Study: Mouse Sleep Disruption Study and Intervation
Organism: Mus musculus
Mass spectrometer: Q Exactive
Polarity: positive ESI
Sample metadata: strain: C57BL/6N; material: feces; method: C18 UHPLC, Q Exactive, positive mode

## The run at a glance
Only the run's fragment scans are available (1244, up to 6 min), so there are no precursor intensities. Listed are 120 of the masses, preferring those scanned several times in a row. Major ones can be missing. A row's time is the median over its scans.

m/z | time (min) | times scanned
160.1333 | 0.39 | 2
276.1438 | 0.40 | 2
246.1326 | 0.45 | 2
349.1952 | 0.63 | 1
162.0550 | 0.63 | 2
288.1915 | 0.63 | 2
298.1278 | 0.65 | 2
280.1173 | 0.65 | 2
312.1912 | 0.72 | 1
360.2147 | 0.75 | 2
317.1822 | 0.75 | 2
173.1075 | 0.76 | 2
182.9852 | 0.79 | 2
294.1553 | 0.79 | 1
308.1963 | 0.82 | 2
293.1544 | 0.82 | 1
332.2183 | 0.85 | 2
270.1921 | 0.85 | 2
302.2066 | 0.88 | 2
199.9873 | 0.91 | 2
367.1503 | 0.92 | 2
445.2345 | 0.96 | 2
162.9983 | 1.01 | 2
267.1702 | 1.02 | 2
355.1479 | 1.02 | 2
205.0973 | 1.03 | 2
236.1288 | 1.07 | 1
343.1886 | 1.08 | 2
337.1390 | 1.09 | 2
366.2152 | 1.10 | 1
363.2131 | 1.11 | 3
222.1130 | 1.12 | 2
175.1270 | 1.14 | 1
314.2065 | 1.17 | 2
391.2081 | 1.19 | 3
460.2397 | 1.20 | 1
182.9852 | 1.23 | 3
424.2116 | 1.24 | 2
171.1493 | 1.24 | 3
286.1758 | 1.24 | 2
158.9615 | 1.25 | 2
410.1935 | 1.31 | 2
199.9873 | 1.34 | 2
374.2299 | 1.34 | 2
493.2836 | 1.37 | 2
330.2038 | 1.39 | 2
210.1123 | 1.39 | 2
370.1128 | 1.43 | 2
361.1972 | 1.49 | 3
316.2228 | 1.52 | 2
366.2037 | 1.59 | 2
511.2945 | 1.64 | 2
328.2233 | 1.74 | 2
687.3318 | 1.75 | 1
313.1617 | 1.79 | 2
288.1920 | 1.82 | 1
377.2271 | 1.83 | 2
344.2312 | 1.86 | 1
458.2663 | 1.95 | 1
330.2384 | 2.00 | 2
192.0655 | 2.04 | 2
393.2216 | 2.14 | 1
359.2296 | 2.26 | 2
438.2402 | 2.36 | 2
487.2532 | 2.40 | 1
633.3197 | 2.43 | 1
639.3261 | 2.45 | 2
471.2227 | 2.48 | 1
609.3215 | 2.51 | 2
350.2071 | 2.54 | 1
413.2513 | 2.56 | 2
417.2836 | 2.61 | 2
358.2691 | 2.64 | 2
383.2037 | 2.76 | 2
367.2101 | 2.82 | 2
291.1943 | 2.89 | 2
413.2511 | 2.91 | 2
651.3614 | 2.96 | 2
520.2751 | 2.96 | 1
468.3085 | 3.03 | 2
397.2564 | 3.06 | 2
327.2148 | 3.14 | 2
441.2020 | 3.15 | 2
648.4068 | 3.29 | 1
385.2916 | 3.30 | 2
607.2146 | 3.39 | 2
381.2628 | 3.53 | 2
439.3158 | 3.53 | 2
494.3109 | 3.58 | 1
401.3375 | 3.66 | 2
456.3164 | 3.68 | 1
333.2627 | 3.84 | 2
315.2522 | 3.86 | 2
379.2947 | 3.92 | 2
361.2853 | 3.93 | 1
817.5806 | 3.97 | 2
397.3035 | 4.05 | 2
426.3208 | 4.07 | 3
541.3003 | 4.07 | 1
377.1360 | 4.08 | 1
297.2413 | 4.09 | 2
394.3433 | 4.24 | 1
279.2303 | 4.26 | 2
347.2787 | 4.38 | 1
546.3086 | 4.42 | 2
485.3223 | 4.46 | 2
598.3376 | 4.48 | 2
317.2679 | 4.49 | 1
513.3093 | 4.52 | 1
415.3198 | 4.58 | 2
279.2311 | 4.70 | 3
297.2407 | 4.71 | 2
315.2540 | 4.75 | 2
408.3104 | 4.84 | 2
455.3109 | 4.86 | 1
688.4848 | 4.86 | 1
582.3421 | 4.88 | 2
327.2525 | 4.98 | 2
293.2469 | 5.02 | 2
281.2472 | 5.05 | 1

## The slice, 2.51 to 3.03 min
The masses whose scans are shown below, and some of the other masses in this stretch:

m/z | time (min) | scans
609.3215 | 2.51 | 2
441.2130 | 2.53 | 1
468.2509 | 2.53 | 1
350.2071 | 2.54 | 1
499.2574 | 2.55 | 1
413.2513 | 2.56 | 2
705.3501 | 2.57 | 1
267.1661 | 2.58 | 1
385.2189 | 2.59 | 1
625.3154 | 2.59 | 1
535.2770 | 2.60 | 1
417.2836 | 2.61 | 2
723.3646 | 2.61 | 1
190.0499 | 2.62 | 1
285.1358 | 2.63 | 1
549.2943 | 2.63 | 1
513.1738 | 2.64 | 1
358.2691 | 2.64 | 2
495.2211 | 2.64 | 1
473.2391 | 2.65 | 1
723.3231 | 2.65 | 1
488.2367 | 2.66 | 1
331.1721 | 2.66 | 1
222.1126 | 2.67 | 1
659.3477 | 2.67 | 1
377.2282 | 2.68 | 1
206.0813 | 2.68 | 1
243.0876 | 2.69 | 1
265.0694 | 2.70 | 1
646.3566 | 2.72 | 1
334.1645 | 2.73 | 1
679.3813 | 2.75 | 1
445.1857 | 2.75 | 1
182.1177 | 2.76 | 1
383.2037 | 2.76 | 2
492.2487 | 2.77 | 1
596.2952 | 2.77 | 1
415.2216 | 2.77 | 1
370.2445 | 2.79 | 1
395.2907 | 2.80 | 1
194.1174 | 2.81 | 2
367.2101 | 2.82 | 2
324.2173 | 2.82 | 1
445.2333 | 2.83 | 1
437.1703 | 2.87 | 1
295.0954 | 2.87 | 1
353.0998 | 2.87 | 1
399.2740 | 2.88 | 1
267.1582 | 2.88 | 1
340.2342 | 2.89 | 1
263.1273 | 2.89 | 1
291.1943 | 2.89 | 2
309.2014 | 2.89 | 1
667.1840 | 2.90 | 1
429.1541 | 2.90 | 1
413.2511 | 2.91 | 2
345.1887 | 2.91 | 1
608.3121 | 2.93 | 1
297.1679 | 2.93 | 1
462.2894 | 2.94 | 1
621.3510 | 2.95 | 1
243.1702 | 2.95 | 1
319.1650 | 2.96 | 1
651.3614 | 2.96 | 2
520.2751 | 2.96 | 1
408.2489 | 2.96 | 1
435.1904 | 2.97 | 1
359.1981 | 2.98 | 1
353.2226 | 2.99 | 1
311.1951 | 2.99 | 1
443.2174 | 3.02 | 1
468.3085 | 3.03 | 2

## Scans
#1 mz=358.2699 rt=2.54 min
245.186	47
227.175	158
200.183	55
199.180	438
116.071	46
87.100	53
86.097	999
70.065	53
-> Assigned ions: 245.186 C12H25N2O3+, 227.175 C12H23N2O2+, 199.180 C11H23N2O+, 116.071 C5H10NO2+, 86.097 C5H12N+, 70.065 C4H8N+. Likely formula C18H35N3O4 ([M+H]+, ion C18H36N3O4+).
Possible structures for C18H35N3O4 [M+H]+ (probability):
- Leu-leu-leu, CC(C)CC(N)C(=O)NC(CC(C)C)C(=O)NC(CC(C)C)C(=O)O (0.15)
- Ile-Ile-Ile, CCC(C)C(N)C(=O)NC(C(=O)NC(C(=O)O)C(C)CC)C(C)CC (0.04)
- something else (0.81)

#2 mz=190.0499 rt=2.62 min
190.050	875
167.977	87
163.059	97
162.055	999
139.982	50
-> Neutral losses: CO to 162.055. [M+H]+ of C10H7NO3; probably Kynurenic acid, O=C(O)c1cc(=O)c2ccccc2[nH]1 or a near isomer. Class: Quinolines and derivatives.
Possible structures for C10H7NO3 [M+H]+ (probability):
- Kynurenic acid, O=C(O)c1cc(=O)c2ccccc2[nH]1 (0.38)
- something else (0.62)

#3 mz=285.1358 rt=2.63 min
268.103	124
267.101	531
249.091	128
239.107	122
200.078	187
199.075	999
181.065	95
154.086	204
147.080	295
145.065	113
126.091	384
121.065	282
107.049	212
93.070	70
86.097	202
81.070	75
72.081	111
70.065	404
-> Fragments with one fitting formula: 93.070 C7H9+, 86.097 C5H12N+, 81.070 C6H9+, 72.081 C4H10N+, 70.065 C4H8N+. Formula candidates: C14H22ClN2O2+, score 0.15.

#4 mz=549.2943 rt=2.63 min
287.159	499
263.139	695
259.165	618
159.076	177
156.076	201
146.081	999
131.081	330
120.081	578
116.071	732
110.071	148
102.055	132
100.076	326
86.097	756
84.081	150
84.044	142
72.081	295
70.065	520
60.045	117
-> Likely formula C27H40N4O8 ([M+H]+, ion C27H41N4O8+).

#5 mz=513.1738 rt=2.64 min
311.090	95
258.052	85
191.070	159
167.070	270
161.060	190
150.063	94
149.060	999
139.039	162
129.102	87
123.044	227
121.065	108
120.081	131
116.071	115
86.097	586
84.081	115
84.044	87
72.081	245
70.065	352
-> Fragments with one fitting formula: 120.081 C8H10N+, 116.071 C5H10NO2+, 86.097 C5H12N+, 72.081 C4H10N+, 70.065 C4H8N+.

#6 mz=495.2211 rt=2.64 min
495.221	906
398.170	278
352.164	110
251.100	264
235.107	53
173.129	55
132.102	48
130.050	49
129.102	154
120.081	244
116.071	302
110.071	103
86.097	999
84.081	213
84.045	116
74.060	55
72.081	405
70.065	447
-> Likely formula C24H32N4O6 ([M+Na]+, ion C24H32N4NaO6+).
Possible structures for C24H32N4O6 [M+Na]+ (probability):
- CC(=O)NC(C)C(=O)N1CCCC1C(=O)NC(Cc1ccccc1)C(=O)N1CCCC1C(=O)O (in silico) (0.12)
- something else (0.88)

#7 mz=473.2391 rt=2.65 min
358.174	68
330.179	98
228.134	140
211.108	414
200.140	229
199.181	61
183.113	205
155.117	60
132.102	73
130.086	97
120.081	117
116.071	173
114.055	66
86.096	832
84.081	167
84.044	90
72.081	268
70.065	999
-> Elutes with scan 6, and together they fit one molecule, C24H32N4O6, as [M+Na]+ there and [M+H]+ here. That would make the ion C24H33N4O6+.

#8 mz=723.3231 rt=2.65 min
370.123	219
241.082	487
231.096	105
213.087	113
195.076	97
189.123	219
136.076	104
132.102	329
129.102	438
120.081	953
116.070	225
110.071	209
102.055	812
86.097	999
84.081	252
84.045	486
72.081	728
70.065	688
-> Fragments with one fitting formula: 120.081 C8H10N+, 102.055 C4H8NO2+, 86.097 C5H12N+, 72.081 C4H10N+, 70.065 C4H8N+.

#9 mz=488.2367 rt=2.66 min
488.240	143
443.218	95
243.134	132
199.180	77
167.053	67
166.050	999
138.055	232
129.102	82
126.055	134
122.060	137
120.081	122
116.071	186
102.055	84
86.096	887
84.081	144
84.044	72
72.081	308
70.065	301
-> Fragments with one fitting formula: 116.071 C5H10NO2+, 86.096 C5H12N+, 84.081 C5H10N+, 72.081 C4H10N+, 70.065 C4H8N+.

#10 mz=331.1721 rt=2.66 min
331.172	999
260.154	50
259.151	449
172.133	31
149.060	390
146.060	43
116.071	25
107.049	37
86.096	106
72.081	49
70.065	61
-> Fragments with one fitting formula: 116.071 C5H10NO2+, 86.096 C5H12N+, 72.081 C4H10N+, 70.065 C4H8N+.

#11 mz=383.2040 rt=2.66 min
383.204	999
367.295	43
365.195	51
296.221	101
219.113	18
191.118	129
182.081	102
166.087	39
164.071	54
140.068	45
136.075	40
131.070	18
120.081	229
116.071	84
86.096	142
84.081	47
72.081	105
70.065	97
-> Neutral losses: H2O to 365.195. Fragments with one fitting formula: 120.081 C8H10N+, 116.071 C5H10NO2+, 86.096 C5H12N+, 72.081 C4H10N+, 70.065 C4H8N+.

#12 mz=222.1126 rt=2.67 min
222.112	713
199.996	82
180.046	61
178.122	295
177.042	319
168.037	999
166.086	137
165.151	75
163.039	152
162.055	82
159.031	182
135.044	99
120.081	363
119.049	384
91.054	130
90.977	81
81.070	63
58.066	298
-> Neutral losses: CO2 to 178.122, C3H9N to 163.039. Ion formula C12H16NO3+; adduct and structure open.

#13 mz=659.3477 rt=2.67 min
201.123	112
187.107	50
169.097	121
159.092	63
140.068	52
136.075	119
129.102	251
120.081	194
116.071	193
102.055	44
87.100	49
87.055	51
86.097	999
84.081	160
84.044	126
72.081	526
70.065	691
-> Fragments with one fitting formula: 120.081 C8H10N+, 116.071 C5H10NO2+, 86.097 C5H12N+, 72.081 C4H10N+, 70.065 C4H8N+. Formula candidates: C40H48N2NaO5+, score 0.11.

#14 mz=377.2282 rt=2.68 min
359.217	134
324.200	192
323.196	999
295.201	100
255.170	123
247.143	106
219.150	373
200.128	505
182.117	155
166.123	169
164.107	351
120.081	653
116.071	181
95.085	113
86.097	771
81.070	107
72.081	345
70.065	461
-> Neutral losses: H2O to 359.217, 3 H2O to 323.196. Assigned product ions: 323.196 C17H27N2O4+, 86.097 C5H12N+. Likely formula C17H32N2O7 ([M+H]+, ion C17H33N2O7+).

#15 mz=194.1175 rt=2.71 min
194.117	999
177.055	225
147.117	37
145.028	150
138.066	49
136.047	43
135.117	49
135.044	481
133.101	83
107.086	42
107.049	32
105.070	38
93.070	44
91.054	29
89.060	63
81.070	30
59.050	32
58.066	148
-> Neutral losses: C3H9N to 135.044. Tentative composition C11H16NO2+.
Possible structures for C11H16NO2 [M]+ (probability):
- (4-carboxyphenyl)methyl-trimethylazanium, C[N+](C)(C)Cc1ccc(C(=O)O)cc1 (0.16)
- something else (0.84)

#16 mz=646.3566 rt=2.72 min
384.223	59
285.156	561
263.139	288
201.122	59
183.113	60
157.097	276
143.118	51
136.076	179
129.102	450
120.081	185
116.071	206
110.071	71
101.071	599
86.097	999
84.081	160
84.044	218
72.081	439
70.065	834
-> Fragments with one fitting formula: 101.071 C4H9N2O+, 86.097 C5H12N+, 84.044 C4H6NO+, 72.081 C4H10N+, 70.065 C4H8N+.

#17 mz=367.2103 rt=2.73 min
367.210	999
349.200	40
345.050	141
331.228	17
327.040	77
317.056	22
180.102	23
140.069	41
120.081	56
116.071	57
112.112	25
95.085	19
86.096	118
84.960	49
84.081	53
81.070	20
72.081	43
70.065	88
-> Neutral losses: H2O to 349.200. Fragments with one fitting formula: 120.081 C8H10N+, 116.071 C5H10NO2+, 86.096 C5H12N+, 84.081 C5H10N+, 70.065 C4H8N+.

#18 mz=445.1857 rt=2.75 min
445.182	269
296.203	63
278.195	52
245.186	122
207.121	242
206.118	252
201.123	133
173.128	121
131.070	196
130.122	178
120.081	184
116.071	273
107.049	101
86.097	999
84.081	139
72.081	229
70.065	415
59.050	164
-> Fragments with one fitting formula: 120.081 C8H10N+, 116.071 C5H10NO2+, 86.097 C5H12N+, 72.081 C4H10N+, 70.065 C4H8N+.

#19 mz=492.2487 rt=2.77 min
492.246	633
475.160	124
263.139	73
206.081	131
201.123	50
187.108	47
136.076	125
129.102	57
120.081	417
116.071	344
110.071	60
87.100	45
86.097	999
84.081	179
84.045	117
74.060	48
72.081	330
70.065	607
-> Fragments with one fitting formula: 120.081 C8H10N+, 116.071 C5H10NO2+, 86.097 C5H12N+, 72.081 C4H10N+, 70.065 C4H8N+.

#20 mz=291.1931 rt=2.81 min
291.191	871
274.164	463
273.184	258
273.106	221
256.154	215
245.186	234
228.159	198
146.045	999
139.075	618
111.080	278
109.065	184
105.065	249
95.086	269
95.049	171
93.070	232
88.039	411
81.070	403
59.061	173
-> Neutral losses: H2O to 273.184. Fragments with one fitting formula: 95.086 C7H11+, 93.070 C7H9+, 88.039 C3H6NO2+, 81.070 C6H9+, 59.061 C2H7N2+.

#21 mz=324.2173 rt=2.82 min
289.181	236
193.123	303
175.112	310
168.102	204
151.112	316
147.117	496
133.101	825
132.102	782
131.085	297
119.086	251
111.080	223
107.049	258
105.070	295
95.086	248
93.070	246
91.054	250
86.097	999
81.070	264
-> Fragment formulas: 133.101 C10H13+, 132.102 C6H14NO2+, 86.097 C5H12N+. Tentative composition C18H30NO4+.

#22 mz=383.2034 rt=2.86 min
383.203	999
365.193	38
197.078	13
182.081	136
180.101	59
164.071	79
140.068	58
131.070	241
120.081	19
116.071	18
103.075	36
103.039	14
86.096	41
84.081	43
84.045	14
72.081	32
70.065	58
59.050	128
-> Neutral losses: H2O to 365.193. Fragments with one fitting formula: 86.096 C5H12N+, 84.081 C5H10N+, 72.081 C4H10N+, 70.065 C4H8N+, 59.050 C3H7O+.

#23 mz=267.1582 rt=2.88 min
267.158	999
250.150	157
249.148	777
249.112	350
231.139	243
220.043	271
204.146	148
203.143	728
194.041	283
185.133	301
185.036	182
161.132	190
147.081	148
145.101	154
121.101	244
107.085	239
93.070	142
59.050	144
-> Fragment formulas: 249.148 C15H21O3+, 203.143 C14H19O+. Likely formula C15H22O4 ([M+H]+, ion C15H23O4+).

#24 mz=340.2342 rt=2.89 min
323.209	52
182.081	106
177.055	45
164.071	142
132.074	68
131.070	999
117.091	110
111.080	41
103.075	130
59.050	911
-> Assigned ions: 164.071 C9H10NO2+, 131.070 C6H11O3+, 59.050 C3H7O+. Likely formula C15H30O7 ([M+NH4]+, ion C15H34NO7+). Class: Organooxygen compounds.
Possible structures for C15H30O7 [M+NH4]+ (probability):
- CC(O)COC(C)COC(C)COC(C)COC(C)C(=O)O (in silico) (0.17)
- something else (0.83)

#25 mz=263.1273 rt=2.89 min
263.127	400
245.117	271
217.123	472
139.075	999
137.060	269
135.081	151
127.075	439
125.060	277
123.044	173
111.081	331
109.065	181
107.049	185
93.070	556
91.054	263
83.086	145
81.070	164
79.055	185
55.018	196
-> Ion formula C15H19O4+; adduct and structure open.

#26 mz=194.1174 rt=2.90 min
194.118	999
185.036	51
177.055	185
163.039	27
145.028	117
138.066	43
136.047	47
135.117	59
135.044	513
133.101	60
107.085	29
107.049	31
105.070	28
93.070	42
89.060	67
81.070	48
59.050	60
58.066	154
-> Neutral losses: C3H9N to 135.044. Tentative composition C11H16NO2+.
Possible structures for C11H16NO2 [M]+ (probability):
- (4-carboxyphenyl)methyl-trimethylazanium, C[N+](C)(C)Cc1ccc(C(=O)O)cc1 (0.16)
- something else (0.84)

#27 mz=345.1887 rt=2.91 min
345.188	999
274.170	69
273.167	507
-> Elutes with scan 24, and together they fit one molecule, C15H30O7, as [M+NH4]+ there and [M+Na]+ here. That would make the ion C15H30NaO7+.
Possible structures for C15H30O7 [M+Na]+ (probability):
- CC(O)COC(C)COC(C)COC(C)COCCC(=O)O (0.22)
- CC(O)COC(C)COC(C)COC(C)COC(C)C(=O)O (in silico) (0.12)
- CCCCOCCOCCOCCOCCOCCC(=O)O (0.07)
- something else (0.59)

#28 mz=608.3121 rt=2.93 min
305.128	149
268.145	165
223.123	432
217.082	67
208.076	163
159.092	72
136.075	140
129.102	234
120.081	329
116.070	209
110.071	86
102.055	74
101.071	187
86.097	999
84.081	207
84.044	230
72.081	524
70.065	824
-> Fragments with one fitting formula: 120.081 C8H10N+, 86.097 C5H12N+, 84.044 C4H6NO+, 72.081 C4H10N+, 70.065 C4H8N+.

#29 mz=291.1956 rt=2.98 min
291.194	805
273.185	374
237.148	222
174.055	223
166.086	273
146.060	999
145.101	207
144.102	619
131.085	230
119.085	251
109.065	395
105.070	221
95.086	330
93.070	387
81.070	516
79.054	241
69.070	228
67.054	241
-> Neutral losses: H2O to 273.185. Fragments with one fitting formula: 119.085 C9H11+, 95.086 C7H11+, 93.070 C7H9+, 81.070 C6H9+, 79.054 C6H7+.

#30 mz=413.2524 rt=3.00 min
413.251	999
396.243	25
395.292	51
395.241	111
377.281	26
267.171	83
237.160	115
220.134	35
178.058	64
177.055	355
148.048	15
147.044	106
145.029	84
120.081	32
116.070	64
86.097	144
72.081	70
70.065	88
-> Neutral losses: H2O to 395.241. Fragments with one fitting formula: 120.081 C8H10N+, 116.070 C5H10NO2+, 86.097 C5H12N+, 72.081 C4H10N+, 70.065 C4H8N+.

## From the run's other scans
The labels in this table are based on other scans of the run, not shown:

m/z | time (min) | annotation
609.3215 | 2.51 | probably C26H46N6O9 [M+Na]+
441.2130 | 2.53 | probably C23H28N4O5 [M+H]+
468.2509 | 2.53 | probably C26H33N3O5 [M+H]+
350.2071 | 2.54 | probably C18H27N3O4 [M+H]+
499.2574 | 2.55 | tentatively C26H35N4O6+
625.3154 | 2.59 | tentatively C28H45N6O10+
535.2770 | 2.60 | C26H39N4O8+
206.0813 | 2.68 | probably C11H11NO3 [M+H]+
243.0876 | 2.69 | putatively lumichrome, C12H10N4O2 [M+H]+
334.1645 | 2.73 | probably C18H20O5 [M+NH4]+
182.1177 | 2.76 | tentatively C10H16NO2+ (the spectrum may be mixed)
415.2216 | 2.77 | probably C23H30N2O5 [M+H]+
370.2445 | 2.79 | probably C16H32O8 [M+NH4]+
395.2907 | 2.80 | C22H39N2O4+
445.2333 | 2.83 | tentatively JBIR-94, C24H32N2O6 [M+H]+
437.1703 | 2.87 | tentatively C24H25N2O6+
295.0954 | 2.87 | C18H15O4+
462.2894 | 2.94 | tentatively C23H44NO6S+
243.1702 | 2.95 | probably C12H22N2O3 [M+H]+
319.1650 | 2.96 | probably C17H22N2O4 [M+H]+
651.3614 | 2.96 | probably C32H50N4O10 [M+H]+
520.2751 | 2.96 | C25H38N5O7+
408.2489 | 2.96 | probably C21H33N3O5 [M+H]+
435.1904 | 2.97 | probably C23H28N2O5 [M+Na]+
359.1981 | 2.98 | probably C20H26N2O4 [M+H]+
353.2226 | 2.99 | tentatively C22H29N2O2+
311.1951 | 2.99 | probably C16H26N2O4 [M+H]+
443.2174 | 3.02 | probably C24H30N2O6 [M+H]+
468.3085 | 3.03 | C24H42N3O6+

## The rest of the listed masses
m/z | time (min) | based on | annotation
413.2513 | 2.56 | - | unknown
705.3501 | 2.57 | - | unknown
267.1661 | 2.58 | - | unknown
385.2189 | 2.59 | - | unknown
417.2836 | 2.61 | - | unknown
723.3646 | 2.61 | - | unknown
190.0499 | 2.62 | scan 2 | likely Kynurenic acid or an isomer, C10H7NO3 [M+H]+
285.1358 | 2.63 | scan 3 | unknown
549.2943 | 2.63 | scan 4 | probably C27H40N4O8 [M+H]+
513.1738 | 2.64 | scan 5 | unknown
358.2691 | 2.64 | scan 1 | probably C18H35N3O4 [M+H]+
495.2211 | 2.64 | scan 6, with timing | probably [M+Na]+ of the molecule that gives 473.2391 (C24H32N4O6)
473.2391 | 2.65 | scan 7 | probably C24H32N4O6 [M+H]+
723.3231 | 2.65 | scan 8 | unknown
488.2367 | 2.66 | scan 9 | unknown
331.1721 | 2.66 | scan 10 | unknown
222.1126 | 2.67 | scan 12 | C12H16NO3+
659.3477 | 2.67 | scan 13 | unknown
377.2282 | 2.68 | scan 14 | probably C17H32N2O7 [M+H]+
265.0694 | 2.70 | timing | probably [M+Na]+ of the molecule that gives 243.0876 (putatively lumichrome)
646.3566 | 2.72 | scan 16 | unknown
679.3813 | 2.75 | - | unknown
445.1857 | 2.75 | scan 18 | unknown
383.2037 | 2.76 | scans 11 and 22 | unknown
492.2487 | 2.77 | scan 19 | unknown
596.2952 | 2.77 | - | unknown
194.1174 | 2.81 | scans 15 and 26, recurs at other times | tentatively C11H16NO2+ (perhaps background, or a peak's tail)
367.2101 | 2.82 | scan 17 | unknown
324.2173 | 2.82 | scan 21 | tentatively C18H30NO4+
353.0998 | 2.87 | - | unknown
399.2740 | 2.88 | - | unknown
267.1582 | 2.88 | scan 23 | probably C15H22O4 [M+H]+
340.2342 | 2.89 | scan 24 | probably C15H30O7 [M+NH4]+
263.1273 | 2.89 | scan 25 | C15H19O4+
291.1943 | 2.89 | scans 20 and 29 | unknown
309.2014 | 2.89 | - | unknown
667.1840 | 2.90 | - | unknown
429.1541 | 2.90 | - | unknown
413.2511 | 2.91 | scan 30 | unknown
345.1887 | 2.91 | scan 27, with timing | probably [M+Na]+ of the molecule that gives 340.2342 (C15H30O7)
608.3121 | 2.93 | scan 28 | unknown
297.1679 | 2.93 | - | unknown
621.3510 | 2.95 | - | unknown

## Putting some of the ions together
- At 2.65 min, 2 masses probably come from one molecule, C24H32N4O6: 473.2391 [M+H]+ and 495.2211 [M+Na]+.
- At 2.69 min, 2 masses probably come from one molecule, putatively lumichrome (C12H10N4O2): 243.0876 [M+H]+ and 265.0694 [M+Na]+.
- At 2.89 min, 2 masses probably come from one molecule, C15H30O7: 340.2342 [M+NH4]+ and 345.1887 [M+Na]+.